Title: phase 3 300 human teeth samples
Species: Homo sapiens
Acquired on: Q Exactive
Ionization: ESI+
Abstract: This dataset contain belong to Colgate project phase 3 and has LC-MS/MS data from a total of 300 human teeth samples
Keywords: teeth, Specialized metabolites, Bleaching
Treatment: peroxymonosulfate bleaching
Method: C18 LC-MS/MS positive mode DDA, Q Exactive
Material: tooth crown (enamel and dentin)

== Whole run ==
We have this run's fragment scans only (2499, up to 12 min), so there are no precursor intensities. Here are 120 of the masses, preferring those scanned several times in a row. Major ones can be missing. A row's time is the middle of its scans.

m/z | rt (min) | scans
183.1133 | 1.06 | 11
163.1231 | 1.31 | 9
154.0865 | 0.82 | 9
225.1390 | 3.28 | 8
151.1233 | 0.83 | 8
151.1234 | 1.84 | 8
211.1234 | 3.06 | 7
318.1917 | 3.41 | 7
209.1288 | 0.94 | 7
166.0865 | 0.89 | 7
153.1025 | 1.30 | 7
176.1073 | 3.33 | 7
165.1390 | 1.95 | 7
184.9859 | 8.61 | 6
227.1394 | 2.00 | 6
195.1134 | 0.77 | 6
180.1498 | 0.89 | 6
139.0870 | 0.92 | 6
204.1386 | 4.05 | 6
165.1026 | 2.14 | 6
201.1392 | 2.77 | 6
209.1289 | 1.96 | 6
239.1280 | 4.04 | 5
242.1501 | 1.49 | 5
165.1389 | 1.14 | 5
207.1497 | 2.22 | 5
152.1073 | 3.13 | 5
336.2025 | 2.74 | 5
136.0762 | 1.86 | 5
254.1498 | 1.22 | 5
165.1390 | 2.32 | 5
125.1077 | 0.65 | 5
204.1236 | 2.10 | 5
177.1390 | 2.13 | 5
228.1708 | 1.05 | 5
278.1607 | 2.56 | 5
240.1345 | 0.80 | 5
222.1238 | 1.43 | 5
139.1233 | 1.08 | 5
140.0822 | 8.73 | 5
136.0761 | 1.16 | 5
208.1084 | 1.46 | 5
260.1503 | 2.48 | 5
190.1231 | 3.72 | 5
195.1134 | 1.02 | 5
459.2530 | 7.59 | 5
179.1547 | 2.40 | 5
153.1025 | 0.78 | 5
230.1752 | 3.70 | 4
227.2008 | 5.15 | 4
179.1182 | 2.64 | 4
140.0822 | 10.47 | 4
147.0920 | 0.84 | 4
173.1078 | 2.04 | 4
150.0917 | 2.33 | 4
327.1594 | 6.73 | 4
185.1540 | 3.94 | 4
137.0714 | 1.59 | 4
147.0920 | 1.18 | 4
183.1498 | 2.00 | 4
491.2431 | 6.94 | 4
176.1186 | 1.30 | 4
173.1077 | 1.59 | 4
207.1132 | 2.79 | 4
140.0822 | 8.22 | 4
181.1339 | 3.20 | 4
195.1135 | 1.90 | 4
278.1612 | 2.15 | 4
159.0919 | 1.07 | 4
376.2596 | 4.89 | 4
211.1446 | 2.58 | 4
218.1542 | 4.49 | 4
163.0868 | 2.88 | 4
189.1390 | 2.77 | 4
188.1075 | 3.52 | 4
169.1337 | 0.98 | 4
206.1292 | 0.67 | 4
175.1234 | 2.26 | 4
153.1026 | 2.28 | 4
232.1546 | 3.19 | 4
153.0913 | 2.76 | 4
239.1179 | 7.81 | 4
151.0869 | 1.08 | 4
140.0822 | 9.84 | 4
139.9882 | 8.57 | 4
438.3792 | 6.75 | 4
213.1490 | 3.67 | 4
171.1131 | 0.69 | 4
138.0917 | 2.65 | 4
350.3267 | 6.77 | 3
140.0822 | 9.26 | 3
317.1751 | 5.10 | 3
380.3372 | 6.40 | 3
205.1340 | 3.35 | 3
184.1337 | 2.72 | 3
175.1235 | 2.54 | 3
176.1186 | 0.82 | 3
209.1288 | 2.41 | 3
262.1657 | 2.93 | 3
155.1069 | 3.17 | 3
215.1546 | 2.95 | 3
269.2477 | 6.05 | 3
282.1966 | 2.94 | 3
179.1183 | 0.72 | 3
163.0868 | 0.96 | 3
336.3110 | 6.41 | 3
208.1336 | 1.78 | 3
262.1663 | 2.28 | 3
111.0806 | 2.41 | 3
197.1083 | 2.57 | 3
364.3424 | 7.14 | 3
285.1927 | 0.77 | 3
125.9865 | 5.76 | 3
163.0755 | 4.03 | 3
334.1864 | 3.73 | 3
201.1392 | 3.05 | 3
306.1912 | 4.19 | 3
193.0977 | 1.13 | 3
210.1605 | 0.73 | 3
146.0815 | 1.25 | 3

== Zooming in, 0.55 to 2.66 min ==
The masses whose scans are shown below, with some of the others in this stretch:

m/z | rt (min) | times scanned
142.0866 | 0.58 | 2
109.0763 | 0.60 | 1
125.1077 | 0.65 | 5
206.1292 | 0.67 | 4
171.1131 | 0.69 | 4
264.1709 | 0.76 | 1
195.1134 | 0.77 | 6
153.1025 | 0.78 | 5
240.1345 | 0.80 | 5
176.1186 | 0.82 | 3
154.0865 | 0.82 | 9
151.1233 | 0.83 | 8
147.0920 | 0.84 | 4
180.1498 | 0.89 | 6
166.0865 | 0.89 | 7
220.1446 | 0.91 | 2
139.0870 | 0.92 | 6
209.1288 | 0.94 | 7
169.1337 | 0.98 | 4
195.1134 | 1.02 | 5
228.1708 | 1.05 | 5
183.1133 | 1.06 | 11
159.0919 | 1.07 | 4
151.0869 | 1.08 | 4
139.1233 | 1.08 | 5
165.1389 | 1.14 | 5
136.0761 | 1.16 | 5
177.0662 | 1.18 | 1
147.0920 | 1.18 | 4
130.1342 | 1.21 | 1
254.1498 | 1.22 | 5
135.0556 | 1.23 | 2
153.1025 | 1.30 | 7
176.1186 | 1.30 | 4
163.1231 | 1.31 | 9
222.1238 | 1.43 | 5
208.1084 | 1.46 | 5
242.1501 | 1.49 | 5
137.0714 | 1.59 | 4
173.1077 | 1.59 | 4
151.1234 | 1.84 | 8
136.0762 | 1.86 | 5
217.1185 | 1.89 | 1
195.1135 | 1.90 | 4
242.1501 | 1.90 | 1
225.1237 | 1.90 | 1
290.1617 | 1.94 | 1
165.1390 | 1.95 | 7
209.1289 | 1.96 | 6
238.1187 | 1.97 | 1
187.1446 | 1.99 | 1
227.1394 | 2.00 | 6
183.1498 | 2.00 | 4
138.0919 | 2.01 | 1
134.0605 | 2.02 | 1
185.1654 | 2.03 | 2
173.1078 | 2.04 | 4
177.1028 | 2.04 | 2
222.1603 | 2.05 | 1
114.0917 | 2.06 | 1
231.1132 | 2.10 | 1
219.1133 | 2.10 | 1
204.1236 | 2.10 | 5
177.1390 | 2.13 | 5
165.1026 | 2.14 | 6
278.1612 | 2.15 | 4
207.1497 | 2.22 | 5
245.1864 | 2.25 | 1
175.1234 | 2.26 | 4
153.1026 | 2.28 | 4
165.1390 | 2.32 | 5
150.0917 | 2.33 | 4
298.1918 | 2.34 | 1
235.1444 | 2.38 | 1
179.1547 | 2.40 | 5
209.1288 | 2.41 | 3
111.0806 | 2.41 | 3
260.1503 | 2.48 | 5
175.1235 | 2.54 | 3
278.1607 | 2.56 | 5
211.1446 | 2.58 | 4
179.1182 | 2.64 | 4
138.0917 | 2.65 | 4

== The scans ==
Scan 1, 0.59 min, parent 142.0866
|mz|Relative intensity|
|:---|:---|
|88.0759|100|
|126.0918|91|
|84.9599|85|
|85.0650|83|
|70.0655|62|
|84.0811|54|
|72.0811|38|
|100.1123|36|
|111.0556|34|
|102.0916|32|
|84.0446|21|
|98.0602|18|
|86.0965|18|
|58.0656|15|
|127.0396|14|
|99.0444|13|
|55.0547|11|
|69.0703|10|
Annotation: The ion is C7H12NO2+.
Peaks:
55.0547 C4H7+ (loss of C3H5NO2)
58.0656 C3H8N+ (loss of C4H4O2)
69.0703 C5H9+ (loss of C2H3NO2)
70.0655 C4H8N+ (loss of C3H4O2)
72.0811 C4H10N+ (loss of C3H2O2)
84.0446 C4H6NO+ (loss of C3H6O)
84.0811 C5H10N+ (loss of C2H2O2)
85.0650 C5H9O+ (loss of C2H3NO)
86.0965 C5H12N+ (loss of C2O2)
88.0759 C4H10NO+ (loss of C3H2O)
98.0602 C5H8NO+ (loss of C2H4O)
99.0444 C5H7O2+ (loss of C2H5N)

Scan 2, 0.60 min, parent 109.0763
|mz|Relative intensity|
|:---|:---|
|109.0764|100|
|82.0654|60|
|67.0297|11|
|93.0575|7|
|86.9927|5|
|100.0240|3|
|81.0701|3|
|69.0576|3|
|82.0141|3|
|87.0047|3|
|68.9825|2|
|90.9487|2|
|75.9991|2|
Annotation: The ion is C6H9N2+. Possibly formed in the source.
Peaks:
67.0297 C3H3N2+ (loss of C3H6)
82.0654 C5H8N+ (loss of HCN)
93.0575 C6H7N+•
109.0764 C6H9N2+ precursor

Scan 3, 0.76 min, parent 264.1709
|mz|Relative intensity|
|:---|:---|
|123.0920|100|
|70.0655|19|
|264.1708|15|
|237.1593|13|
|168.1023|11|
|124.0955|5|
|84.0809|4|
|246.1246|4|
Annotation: Formula C14H21N3O2 ([M+H]+), rings plus double bonds: 6. No structure assigned.
Peaks:
70.0655 C4H8N+ (loss of C10H14N2O2)
123.0920 C7H11N2+ (loss of C7H11NO2)
168.1023 C9H14NO2+ (loss of C5H8N2)
264.1708 C14H22N3O2+ precursor

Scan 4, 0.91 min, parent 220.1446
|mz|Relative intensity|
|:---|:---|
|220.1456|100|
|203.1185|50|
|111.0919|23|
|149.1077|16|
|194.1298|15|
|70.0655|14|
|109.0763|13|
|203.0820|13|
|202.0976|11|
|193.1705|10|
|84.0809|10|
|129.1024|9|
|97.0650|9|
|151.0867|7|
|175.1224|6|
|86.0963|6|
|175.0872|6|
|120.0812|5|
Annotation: Ion formula probably C12H18N3O+.
Peaks:
70.0655 C4H8N+ (loss of C8H10N2O)
84.0809 C5H10N+ (loss of C7H8N2O)
86.0963 C5H12N+ (loss of C7H6N2O)
97.0650 C6H9O+ (loss of C6H9N3)
109.0763 C6H9N2+ (loss of C6H9NO)
111.0919 C6H11N2+ (loss of C6H7NO)
120.0812 C8H10N+ (loss of C4H8N2O)
129.1024 C6H13N2O+ (loss of C6H5N)
149.1077 C9H13N2+ (loss of C3H5NO)
151.0867 C8H11N2O+ (loss of C4H7N)
175.0872 C10H11N2O+ (loss of C2H7N)
175.1224 C11H15N2+ (loss of CH3NO)
194.1298 C10H16N3O+ (loss of C2H2)
203.1185 C12H15N2O+ (loss of NH3)
220.1456 C12H18N3O+ precursor

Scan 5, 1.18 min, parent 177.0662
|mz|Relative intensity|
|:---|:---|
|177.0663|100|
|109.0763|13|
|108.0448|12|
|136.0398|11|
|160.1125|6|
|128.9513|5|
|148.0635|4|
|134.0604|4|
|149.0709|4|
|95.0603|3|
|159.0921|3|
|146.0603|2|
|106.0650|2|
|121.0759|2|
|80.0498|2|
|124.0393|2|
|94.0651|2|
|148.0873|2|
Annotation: The ion is C9H9N2O2+.
Peaks:
80.0498 C5H6N+ (loss of C4H3NO2)
94.0651 C6H8N+ (loss of C3HNO2)
95.0603 C5H7N2+ (loss of C4H2O2)
106.0650 C7H8N+ (loss of C2HNO2)
108.0448 C6H6NO+ (loss of C3H3NO)
121.0759 C7H9N2+ (loss of C2O2)
124.0393 C6H6NO2+ (loss of C3H3N)
134.0604 C8H8NO+ (loss of HNCO)
136.0398 C7H6NO2+ (loss of C2H3N)
148.0635 C8H8N2O+•
149.0709 C8H9N2O+ (loss of CO)
177.0663 C9H9N2O2+ precursor

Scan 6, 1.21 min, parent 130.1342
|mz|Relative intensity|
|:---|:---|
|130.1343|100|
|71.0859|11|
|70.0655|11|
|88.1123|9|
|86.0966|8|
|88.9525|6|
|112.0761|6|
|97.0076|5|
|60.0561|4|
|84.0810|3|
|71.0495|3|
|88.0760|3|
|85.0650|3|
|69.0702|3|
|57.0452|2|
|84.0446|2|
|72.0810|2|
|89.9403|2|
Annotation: C6H16N3+; most likely C6H15N3 as [M+H]+. No structure assigned.
Peaks:
57.0452 C2H5N2+ (loss of C4H11N)
69.0702 C5H9+ (loss of CH7N3)
70.0655 C4H8N+ (loss of C2H8N2)
71.0859 C5H11+ (loss of CH5N3)
72.0810 C4H10N+ (loss of C2H6N2)
84.0810 C5H10N+ (loss of CH6N2)
86.0966 C5H12N+ (loss of CH4N2)
88.1123 C5H14N+ (loss of CH2N2)
130.1343 C6H16N3+ precursor

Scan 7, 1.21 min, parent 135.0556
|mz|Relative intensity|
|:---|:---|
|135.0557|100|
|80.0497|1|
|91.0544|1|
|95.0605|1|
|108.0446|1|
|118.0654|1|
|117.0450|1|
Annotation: C7H7N2O+; most likely C7H6N2O as [M+H]+. No structure assigned.
Peaks:
80.0497 C5H6N+ (loss of C2HNO)
108.0446 C6H6NO+ (loss of HCN)
117.0450 C7H5N2+ (loss of H2O)
135.0557 C7H7N2O+ precursor
Possible structures for C7H6N2O [M+H]+ (probability):
28% imidazo[1,5-a]pyridin-1-ol, Oc1ncn2ccccc12
11% 1H-benzimidazol-5-ol, Oc1ccc2[nH]cnc2c1
6% 6-Amino-benzoxazole, Nc1ccc2ncoc2c1
55% not listed

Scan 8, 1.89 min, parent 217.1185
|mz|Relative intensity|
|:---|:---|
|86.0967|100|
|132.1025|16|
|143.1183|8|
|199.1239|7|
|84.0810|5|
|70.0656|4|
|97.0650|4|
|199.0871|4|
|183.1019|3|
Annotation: C9H17N2O4+; most likely C9H16N2O4 as [M+H]+. No structure assigned.
Peaks:
70.0656 C4H8N+ (loss of C5H9NO4)
84.0810 C5H10N+ (loss of C4H7NO4)
86.0967 C5H12N+ (loss of C4H5NO4)
97.0650 C6H9O+ (loss of C3H8N2O3)
132.1025 C6H14NO2+ (loss of C3H3NO2)
143.1183 C7H15N2O+ (loss of C2H2O3)
Possible structures for C9H16N2O4 [M+H]+ (probability):
18% 2-[(2-formamidoacetyl)amino]-4-methylpentanoic acid, CC(C)CC(NC(=O)CNC=O)C(=O)O
82% not listed

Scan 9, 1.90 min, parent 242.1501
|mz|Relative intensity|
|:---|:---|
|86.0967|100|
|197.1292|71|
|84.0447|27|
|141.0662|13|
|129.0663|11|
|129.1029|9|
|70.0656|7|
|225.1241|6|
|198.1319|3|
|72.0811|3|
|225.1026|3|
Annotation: Tentatively CC(C)CC1NC(=O)C(CCC(N)=O)NC1=O or a related isomer (C11H19N3O3, [M+H]+).
Peaks:
70.0656 C4H8N+ (loss of C7H12N2O3)
84.0447 C4H6NO+ (loss of C7H14N2O2)
86.0967 C5H12N+ (loss of C6H8N2O3)
129.0663 C5H9N2O2+ (loss of C6H11NO)
129.1029 C6H13N2O+ (loss of C5H7NO2)
141.0662 C6H9N2O2+ (loss of C5H11NO)
197.1292 C10H17N2O2+ (loss of CH3NO)
225.1241 C11H17N2O3+ (loss of NH3)

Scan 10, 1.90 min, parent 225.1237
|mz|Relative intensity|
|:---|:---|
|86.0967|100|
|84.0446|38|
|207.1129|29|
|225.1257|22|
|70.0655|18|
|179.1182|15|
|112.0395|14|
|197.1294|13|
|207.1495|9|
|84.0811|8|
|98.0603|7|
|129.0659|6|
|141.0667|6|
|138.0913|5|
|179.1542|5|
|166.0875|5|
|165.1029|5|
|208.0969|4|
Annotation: Comes out with scan 9, and the two masses fit one molecule, C11H19N3O3, as [M+H]+ there and [M+H-NH3]+ here. The ion is then C11H17N2O3+.
Peaks:
70.0655 C4H8N+ (loss of C7H9NO3)
84.0446 C4H6NO+ (loss of C7H11NO2)
84.0811 C5H10N+ (loss of C6H7NO3)
86.0967 C5H12N+ (loss of C6H5NO3)
98.0603 C5H8NO+ (loss of C6H9NO2)
112.0395 C5H6NO2+ (loss of C6H11NO)
129.0659 C5H9N2O2+ (loss of C6H8O)
138.0913 C8H12NO+ (loss of C3H5NO2)
141.0667 C6H9N2O2+ (loss of C5H8O)
165.1029 C9H13N2O+ (loss of C2H4O2)
166.0875 C9H12NO2+ (loss of C2H5NO)
179.1182 C10H15N2O+ (loss of CH2O2)
197.1294 C10H17N2O2+ (loss of CO)
207.1129 C11H15N2O2+ (loss of H2O)
208.0969 C11H14NO3+ (loss of NH3)
225.1257 C11H17N2O3+ precursor

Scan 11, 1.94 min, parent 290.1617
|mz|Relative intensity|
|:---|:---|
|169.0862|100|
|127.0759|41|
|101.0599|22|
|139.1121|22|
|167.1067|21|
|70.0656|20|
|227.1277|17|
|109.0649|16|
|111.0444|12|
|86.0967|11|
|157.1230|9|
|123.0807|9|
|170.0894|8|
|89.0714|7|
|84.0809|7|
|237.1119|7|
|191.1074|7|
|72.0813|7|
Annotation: The ion is C13H24NO6+.
Peaks:
101.0599 C5H9O2+ (loss of C8H15NO4)
109.0649 C7H9O+ (loss of C6H15NO5)
111.0444 C6H7O2+ (loss of C7H17NO4)
123.0807 C8H11O+ (loss of C5H13NO5)
127.0759 C7H11O2+ (loss of C6H13NO4)
139.1121 C9H15O+ (loss of C4H9NO5)
157.1230 C9H17O2+ (loss of C4H7NO4)
167.1067 C10H15O2+ (loss of C3H9NO4)
169.0862 C9H13O3+ (loss of C4H11NO3)
191.1074 C12H15O2+
227.1277 C12H19O4+ (loss of CH5NO2)
237.1119 C13H17O4+ (loss of 2 H2O + NH3)

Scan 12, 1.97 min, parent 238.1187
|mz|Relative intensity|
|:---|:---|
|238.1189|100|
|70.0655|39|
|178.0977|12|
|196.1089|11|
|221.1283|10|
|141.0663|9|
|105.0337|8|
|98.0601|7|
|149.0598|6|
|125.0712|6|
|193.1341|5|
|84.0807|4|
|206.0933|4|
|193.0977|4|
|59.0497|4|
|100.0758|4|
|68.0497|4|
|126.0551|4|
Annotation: The ion is C11H16N3O3+.
Peaks:
59.0497 C3H7O+ (loss of C8H9N3O2)
68.0497 C4H6N+ (loss of C7H10N2O3)
70.0655 C4H8N+ (loss of C7H8N2O3)
84.0807 C5H10N+ (loss of C6H6N2O3)
98.0601 C5H8NO+ (loss of C6H8N2O2)
100.0758 C5H10NO+ (loss of C6H6N2O2)
105.0337 C7H5O+ (loss of C4H11N3O2)
125.0712 C6H9N2O+ (loss of C5H7NO2)
126.0551 C6H8NO2+ (loss of C5H8N2O)
141.0663 C6H9N2O2+ (loss of C5H7NO)
149.0598 C9H9O2+ (loss of C2H7N3O)
178.0977 C9H12N3O+ (loss of C2H4O2)
193.0977 C10H13N2O2+ (loss of CH3NO)
196.1089 C9H14N3O2+ (loss of C2H2O)
206.0933 C10H12N3O2+ (loss of CH4O)
238.1189 C11H16N3O3+ precursor

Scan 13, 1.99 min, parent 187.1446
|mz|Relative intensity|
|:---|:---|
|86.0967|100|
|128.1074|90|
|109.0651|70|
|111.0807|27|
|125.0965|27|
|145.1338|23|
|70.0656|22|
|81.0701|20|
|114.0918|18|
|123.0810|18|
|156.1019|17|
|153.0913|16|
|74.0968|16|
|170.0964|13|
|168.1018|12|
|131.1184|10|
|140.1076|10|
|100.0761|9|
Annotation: The ion is C9H19N2O2+.
Peaks:
70.0656 C4H8N+ (loss of C5H11NO2)
74.0968 C4H12N+ (loss of C5H7NO2)
81.0701 C6H9+ (loss of C3H10N2O2)
86.0967 C5H12N+ (loss of C4H7NO2)
100.0761 C5H10NO+ (loss of C4H9NO)
109.0651 C7H9O+
111.0807 C7H11O+ (loss of C2H8N2O)
114.0918 C6H12NO+ (loss of C3H7NO)
123.0810 C8H11O+
125.0965 C8H13O+ (loss of CH6N2O)
128.1074 C7H14NO+ (loss of C2H5NO)
131.1184 C6H15N2O+ (loss of C3H4O)
140.1076 C8H14NO+ (loss of CH5NO)
145.1338 C7H17N2O+ (loss of C2H2O)
156.1019 C8H14NO2+ (loss of CH5N)

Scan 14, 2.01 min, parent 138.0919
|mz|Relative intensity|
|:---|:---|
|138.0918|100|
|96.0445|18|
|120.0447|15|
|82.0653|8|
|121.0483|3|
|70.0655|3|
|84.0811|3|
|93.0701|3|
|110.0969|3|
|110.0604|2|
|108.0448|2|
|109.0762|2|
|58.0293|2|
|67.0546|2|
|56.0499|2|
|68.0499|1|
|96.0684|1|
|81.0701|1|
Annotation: The ion is C8H12NO+.
Peaks:
56.0499 C3H6N+ (loss of C5H6O)
58.0293 C2H4NO+ (loss of C6H8)
67.0546 C5H7+ (loss of C3H5NO)
68.0499 C4H6N+ (loss of C4H6O)
70.0655 C4H8N+ (loss of C4H4O)
81.0701 C6H9+ (loss of C2H3NO)
82.0653 C5H8N+ (loss of C3H4O)
84.0811 C5H10N+ (loss of C3H2O)
93.0701 C7H9+ (loss of CH3NO)
96.0445 C5H6NO+ (loss of C3H6)
108.0448 C6H6NO+ (loss of C2H6)
110.0604 C6H8NO+ (loss of C2H4)
110.0969 C7H12N+ (loss of CO)
138.0918 C8H12NO+ precursor

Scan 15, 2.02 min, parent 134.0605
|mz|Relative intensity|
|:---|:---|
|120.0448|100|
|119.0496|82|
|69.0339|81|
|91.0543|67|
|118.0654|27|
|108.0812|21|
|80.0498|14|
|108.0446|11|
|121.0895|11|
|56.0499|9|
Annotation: The ion is C8H8NO+.
Peaks:
69.0339 C4H5O+ (loss of C4H3N)
80.0498 C5H6N+ (loss of C3H2O)
91.0543 C7H7+ (loss of HNCO)
108.0446 C6H6NO+ (loss of C2H2)
120.0448 C7H6NO+ (loss of CH2)

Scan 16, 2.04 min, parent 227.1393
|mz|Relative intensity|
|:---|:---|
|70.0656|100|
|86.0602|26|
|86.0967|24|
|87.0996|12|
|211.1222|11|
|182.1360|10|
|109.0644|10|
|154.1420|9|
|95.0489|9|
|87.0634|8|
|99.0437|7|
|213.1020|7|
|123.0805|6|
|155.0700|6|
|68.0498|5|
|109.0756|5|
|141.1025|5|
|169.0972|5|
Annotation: C11H19N2O3+; most likely C11H18N2O3 as [M+H]+. No structure assigned.
Peaks:
68.0498 C4H6N+ (loss of C7H13NO3)
70.0656 C4H8N+ (loss of C7H11NO3)
86.0602 C4H8NO+ (loss of C7H11NO2)
86.0967 C5H12N+ (loss of C6H7NO3)
95.0489 C6H7O+ (loss of C5H12N2O2)
99.0437 C5H7O2+ (loss of C6H12N2O)
109.0644 C7H9O+ (loss of C4H10N2O2)
109.0756 C6H9N2+ (loss of C5H10O3)
123.0805 C8H11O+ (loss of C3H8N2O2)
141.1025 C7H13N2O+ (loss of C4H6O2)
155.0700 C8H11O3+ (loss of C3H8N2)
169.0972 C8H13N2O2+ (loss of C3H6O)

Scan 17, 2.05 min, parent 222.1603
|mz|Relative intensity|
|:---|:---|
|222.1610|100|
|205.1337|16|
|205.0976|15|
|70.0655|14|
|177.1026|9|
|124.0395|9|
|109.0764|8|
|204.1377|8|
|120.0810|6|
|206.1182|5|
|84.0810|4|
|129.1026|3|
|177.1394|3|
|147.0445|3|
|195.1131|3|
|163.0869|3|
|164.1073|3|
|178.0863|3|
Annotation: The ion is C12H20N3O+.
Peaks:
70.0655 C4H8N+ (loss of C8H12N2O)
84.0810 C5H10N+ (loss of C7H10N2O)
109.0764 C6H9N2+ (loss of C6H11NO)
120.0810 C8H10N+ (loss of C4H10N2O)
129.1026 C6H13N2O+ (loss of C6H7N)
163.0869 C9H11N2O+ (loss of C3H9N)
164.1073 C10H14NO+ (loss of C2H6N2)
177.1026 C10H13N2O+ (loss of C2H7N)
177.1394 C11H17N2+ (loss of CH3NO)
205.1337 C12H17N2O+ (loss of NH3)
222.1610 C12H20N3O+ precursor

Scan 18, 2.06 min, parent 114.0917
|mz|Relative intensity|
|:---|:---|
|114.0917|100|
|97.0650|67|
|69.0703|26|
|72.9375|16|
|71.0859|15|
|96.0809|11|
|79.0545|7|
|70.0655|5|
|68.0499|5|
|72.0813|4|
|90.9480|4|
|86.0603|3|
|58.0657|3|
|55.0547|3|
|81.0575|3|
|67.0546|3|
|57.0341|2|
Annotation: The ion is C6H12NO+.
Peaks:
55.0547 C4H7+ (loss of C2H5NO)
58.0657 C3H8N+ (loss of C3H4O)
67.0546 C5H7+ (loss of CH5NO)
68.0499 C4H6N+ (loss of C2H6O)
69.0703 C5H9+ (loss of CH3NO)
70.0655 C4H8N+ (loss of C2H4O)
71.0859 C5H11+ (loss of HNCO)
72.0813 C4H10N+ (loss of C2H2O)
79.0545 C6H7+ (loss of H2O + NH3)
86.0603 C4H8NO+ (loss of C2H4)
96.0809 C6H10N+ (loss of H2O)
97.0650 C6H9O+ (loss of NH3)
114.0917 C6H12NO+ precursor

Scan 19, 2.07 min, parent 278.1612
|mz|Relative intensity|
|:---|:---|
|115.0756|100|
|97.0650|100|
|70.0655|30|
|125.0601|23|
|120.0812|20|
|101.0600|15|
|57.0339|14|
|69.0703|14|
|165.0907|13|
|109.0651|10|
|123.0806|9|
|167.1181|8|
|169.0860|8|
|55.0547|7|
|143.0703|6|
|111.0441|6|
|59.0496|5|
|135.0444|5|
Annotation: The ion is C12H24NO6+.
Peaks:
55.0547 C4H7+
57.0339 C3H5O+
59.0496 C3H7O+
69.0703 C5H9+
97.0650 C6H9O+ (loss of C6H15NO5)
101.0600 C5H9O2+ (loss of C7H15NO4)
109.0651 C7H9O+
111.0441 C6H7O2+
115.0756 C6H11O2+ (loss of C6H13NO4)
123.0806 C8H11O+
125.0601 C7H9O2+
135.0444 C8H7O2+
143.0703 C7H11O3+ (loss of C5H13NO3)
165.0907 C10H13O2+
169.0860 C9H13O3+

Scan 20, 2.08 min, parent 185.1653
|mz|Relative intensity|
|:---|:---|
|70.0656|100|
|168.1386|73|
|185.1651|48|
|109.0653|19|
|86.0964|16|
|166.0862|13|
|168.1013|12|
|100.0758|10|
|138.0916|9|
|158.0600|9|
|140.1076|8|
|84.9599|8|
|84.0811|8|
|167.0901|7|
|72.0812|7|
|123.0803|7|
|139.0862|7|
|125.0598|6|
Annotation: The ion is C10H21N2O+.
Peaks:
70.0656 C4H8N+ (loss of C6H13NO)
72.0812 C4H10N+ (loss of C6H11NO)
84.0811 C5H10N+ (loss of C5H11NO)
86.0964 C5H12N+ (loss of C5H9NO)
100.0758 C5H10NO+ (loss of C5H11N)
140.1076 C8H14NO+ (loss of C2H7N)
168.1386 C10H18NO+ (loss of NH3)
185.1651 C10H21N2O+ precursor

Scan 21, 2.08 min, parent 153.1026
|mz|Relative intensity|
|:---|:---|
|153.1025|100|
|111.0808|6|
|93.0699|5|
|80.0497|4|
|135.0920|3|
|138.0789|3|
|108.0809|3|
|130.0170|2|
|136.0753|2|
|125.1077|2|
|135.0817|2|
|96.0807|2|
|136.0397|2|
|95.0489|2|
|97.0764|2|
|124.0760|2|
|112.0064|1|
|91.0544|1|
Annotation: The ion is C8H13N2O+.
Peaks:
80.0497 C5H6N+ (loss of C3H7NO)
91.0544 C7H7+ (loss of CH6N2O)
93.0699 C7H9+ (loss of CH4N2O)
95.0489 C6H7O+ (loss of C2H6N2)
96.0807 C6H10N+ (loss of C2H3NO)
97.0764 C5H9N2+ (loss of C3H4O)
108.0809 C7H10N+ (loss of CH3NO)
111.0808 C7H11O+ (loss of CH2N2)
124.0760 C7H10NO+ (loss of CH3N)
125.1077 C7H13N2+ (loss of CO)
135.0920 C8H11N2+ (loss of H2O)
136.0753 C8H10NO+ (loss of NH3)
138.0789 C7H10N2O+•
153.1025 C8H13N2O+ precursor

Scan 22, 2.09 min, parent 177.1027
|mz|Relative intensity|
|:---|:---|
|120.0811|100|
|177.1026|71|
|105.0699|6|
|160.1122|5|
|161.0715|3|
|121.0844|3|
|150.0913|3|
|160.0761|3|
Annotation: The ion is C10H13N2O+.
Peaks:
105.0699 C8H9+ (loss of C2H4N2O)
120.0811 C8H10N+ (loss of C2H3NO)
177.1026 C10H13N2O+ precursor

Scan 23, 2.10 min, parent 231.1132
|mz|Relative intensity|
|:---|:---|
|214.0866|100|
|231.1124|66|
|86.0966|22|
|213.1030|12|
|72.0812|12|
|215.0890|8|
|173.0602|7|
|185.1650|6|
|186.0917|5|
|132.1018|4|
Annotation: C13H15N2O2+; most likely C13H14N2O2 as [M+H]+. No structure assigned.
Peaks:
72.0812 C4H10N+ (loss of C9H5NO2)
173.0602 C11H9O2+ (loss of C2H6N2)
186.0917 C12H12NO+ (loss of CH3NO)
213.1030 C13H13N2O+ (loss of H2O)
214.0866 C13H12NO2+ (loss of NH3)
231.1124 C13H15N2O2+ precursor

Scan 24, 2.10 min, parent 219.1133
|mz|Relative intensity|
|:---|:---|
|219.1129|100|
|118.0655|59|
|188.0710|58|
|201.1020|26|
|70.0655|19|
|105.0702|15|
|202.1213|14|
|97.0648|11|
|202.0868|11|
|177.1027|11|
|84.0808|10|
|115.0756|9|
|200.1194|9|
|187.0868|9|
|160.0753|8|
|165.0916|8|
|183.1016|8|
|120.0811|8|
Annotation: C12H15N2O2+; most likely C12H14N2O2 as [M+H]+. No structure assigned.
Peaks:
70.0655 C4H8N+ (loss of C8H7NO2)
84.0808 C5H10N+ (loss of C7H5NO2)
97.0648 C6H9O+ (loss of C6H6N2O)
105.0702 C8H9+ (loss of C4H6N2O2)
115.0756 C6H11O2+ (loss of C6H4N2)
118.0655 C8H8N+ (loss of C4H7NO2)
120.0811 C8H10N+ (loss of C4H5NO2)
160.0753 C10H10NO+ (loss of C2H5NO)
165.0916 C10H13O2+ (loss of C2H2N2)
177.1027 C10H13N2O+ (loss of C2H2O)
187.0868 C11H11N2O+ (loss of CH4O)
188.0710 C11H10NO2+ (loss of CH5N)
201.1020 C12H13N2O+ (loss of H2O)
202.0868 C12H12NO2+ (loss of NH3)
219.1129 C12H15N2O2+ precursor

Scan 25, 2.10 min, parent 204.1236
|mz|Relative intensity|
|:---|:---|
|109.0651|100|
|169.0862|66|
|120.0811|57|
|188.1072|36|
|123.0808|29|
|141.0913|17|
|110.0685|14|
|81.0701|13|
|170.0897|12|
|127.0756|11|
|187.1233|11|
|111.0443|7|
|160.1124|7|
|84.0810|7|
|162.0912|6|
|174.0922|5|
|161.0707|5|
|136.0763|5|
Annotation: The ion is C9H18NO4+.
Peaks:
81.0701 C6H9+ (loss of C3H9NO4)
109.0651 C7H9O+
111.0443 C6H7O2+
123.0808 C8H11O+
127.0756 C7H11O2+ (loss of C2H7NO2)
141.0913 C8H13O2+ (loss of CH5NO2)
169.0862 C9H13O3+ (loss of H2O + NH3)

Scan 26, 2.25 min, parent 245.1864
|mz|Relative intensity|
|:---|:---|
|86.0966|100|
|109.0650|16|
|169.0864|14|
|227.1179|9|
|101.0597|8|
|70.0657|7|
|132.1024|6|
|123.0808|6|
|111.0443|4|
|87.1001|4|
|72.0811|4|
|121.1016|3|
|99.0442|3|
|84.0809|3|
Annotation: C12H24N2O3, [M+H]+: Leucylleucine or an isomer (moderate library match). CC(C)CC(N)C(=O)NC(CC(C)C)C(=O)O Alternative with the same formula: H-Leu-Ile-OH (CCC(C)C(NC(=O)C(N)CC(C)C)C(=O)O).
Peaks:
70.0657 C4H8N+ (loss of C8H17NO3)
72.0811 C4H10N+ (loss of C8H15NO3)
84.0809 C5H10N+ (loss of C7H15NO3)
86.0966 C5H12N+ (loss of C7H13NO3)
132.1024 C6H14NO2+ (loss of C6H11NO)

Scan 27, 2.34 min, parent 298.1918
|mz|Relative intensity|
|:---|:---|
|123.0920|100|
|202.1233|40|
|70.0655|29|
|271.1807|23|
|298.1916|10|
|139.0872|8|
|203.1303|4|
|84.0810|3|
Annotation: Ion formula probably C18H24N3O+.
Peaks:
70.0655 C4H8N+
123.0920 C7H11N2+ (loss of C11H13NO)
139.0872 C7H11N2O+ (loss of C11H13N)
202.1233 C13H16NO+ (loss of C5H8N2)
271.1807 C17H23N2O+ (loss of HCN)
298.1916 C18H24N3O+ precursor

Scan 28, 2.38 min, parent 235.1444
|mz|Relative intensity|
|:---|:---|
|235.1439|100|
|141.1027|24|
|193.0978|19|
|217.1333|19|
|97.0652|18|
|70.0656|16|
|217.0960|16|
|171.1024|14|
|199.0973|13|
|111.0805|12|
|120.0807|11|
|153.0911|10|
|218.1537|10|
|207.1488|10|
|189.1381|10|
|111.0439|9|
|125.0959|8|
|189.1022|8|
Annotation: Ion formula probably C13H19N2O2+.
Peaks:
70.0656 C4H8N+ (loss of C9H11NO2)
97.0652 C6H9O+ (loss of C7H10N2O)
111.0439 C6H7O2+ (loss of C7H12N2)
111.0805 C7H11O+ (loss of C6H8N2O)
120.0807 C8H10N+ (loss of C5H9NO2)
125.0959 C8H13O+ (loss of C5H6N2O)
141.1027 C7H13N2O+ (loss of C6H6O)
153.0911 C9H13O2+ (loss of C4H6N2)
189.1022 C11H13N2O+ (loss of C2H6O)
189.1381 C12H17N2+ (loss of CH2O2)
193.0978 C10H13N2O2+ (loss of C3H6)
207.1488 C12H19N2O+ (loss of CO)
217.1333 C13H17N2O+ (loss of H2O)
235.1439 C13H19N2O2+ precursor

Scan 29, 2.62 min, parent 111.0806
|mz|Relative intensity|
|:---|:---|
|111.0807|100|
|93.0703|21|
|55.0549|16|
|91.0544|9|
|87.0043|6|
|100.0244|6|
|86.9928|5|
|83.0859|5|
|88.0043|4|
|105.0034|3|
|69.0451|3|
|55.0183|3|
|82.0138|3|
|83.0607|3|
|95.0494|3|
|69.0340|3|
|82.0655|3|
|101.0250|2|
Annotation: Losses from the precursor: H2O to 93.0703, CO to 83.0859, C3H6 to 69.0340, C4H8 to 55.0183. Small ions: 95.0494 C6H7O+, 93.0703 C7H9+, 83.0859 C6H11+, 83.0607 C4H7N2+, 82.0655 C5H8N+, 69.0451 C3H5N2+, 69.0340 C4H5O+, 55.0549 C4H7+, 55.0183 C3H3O+. Formula: undetermined. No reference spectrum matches.

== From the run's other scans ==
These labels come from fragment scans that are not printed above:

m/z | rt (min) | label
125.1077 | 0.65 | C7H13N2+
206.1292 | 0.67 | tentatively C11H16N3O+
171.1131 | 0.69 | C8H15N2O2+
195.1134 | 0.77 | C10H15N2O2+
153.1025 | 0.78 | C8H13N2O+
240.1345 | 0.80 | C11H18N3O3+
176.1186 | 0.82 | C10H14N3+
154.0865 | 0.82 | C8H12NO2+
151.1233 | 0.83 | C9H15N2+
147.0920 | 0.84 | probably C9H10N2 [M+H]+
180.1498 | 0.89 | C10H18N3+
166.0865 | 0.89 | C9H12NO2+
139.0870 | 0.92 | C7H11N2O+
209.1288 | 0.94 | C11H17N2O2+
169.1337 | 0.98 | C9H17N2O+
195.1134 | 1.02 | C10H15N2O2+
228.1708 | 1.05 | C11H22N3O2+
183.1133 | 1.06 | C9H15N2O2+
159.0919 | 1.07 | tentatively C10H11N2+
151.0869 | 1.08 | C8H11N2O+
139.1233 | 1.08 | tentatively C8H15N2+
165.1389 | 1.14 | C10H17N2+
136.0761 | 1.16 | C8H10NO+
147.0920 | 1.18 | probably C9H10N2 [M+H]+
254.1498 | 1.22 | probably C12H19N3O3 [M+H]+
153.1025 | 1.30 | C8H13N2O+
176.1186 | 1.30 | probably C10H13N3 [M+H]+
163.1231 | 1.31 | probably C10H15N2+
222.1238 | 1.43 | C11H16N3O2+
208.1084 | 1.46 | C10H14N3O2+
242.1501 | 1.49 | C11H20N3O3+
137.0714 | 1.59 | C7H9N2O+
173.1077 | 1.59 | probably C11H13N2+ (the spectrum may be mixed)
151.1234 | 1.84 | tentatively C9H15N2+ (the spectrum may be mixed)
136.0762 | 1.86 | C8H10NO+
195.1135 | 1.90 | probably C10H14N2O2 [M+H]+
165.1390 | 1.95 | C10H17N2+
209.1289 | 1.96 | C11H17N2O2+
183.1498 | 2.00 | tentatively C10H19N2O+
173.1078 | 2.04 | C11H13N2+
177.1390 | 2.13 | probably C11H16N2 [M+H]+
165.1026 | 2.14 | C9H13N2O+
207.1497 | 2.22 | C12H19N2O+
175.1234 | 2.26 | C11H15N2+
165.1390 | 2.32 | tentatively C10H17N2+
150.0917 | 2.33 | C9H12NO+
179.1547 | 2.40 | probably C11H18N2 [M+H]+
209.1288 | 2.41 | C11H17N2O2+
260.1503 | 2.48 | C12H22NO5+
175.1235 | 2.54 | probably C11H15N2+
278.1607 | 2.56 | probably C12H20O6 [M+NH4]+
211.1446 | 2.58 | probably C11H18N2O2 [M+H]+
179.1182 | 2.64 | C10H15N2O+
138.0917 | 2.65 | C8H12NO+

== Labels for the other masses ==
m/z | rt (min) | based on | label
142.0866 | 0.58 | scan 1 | C7H12NO2+
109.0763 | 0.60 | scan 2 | C6H9N2+
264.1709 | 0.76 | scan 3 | probably C14H21N3O2 [M+H]+
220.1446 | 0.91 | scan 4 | tentatively C12H18N3O+
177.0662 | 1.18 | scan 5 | C9H9N2O2+
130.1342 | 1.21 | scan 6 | probably C6H15N3 [M+H]+
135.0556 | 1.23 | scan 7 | probably C7H6N2O [M+H]+
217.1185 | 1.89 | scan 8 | probably C9H16N2O4 [M+H]+
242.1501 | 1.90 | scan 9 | tentatively CC(C)CC1NC(=O)C(CCC(N)=O)NC1=O or an isomer, C11H19N3O3 [M+H]+
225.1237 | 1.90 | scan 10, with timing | probably [M+H-NH3]+ of the molecule that gives 242.1501 (tentatively CC(C)CC1NC(=O)C(CCC(N)=O)NC1=O or an isomer)
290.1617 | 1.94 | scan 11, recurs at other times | C13H24NO6+ (perhaps background, or a peak's tail)
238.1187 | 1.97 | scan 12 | C11H16N3O3+
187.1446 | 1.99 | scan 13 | C9H19N2O2+
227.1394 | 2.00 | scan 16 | probably C11H18N2O3 [M+H]+
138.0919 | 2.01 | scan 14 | C8H12NO+
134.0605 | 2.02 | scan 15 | C8H8NO+
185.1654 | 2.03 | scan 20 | C10H21N2O+
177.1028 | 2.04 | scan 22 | C10H13N2O+
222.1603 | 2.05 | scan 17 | C12H20N3O+
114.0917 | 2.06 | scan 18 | C6H12NO+
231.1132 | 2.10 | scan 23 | probably C13H14N2O2 [M+H]+
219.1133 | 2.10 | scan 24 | probably C12H14N2O2 [M+H]+
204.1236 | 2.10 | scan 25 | C9H18NO4+
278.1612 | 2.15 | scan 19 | C12H24NO6+
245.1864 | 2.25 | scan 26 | tentatively Leucylleucine or an isomer, C12H24N2O3 [M+H]+
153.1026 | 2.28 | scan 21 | C8H13N2O+
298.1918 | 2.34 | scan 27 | tentatively C18H24N3O+
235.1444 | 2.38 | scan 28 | tentatively C13H19N2O2+
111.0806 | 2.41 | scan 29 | unassigned

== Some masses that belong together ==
- At 1.90 min, 2 masses probably come from one molecule, tentatively CC(C)CC1NC(=O)C(CCC(N)=O)NC1=O or an isomer (C11H19N3O3): 242.1501 [M+H]+ and 225.1237 [M+H-NH3]+.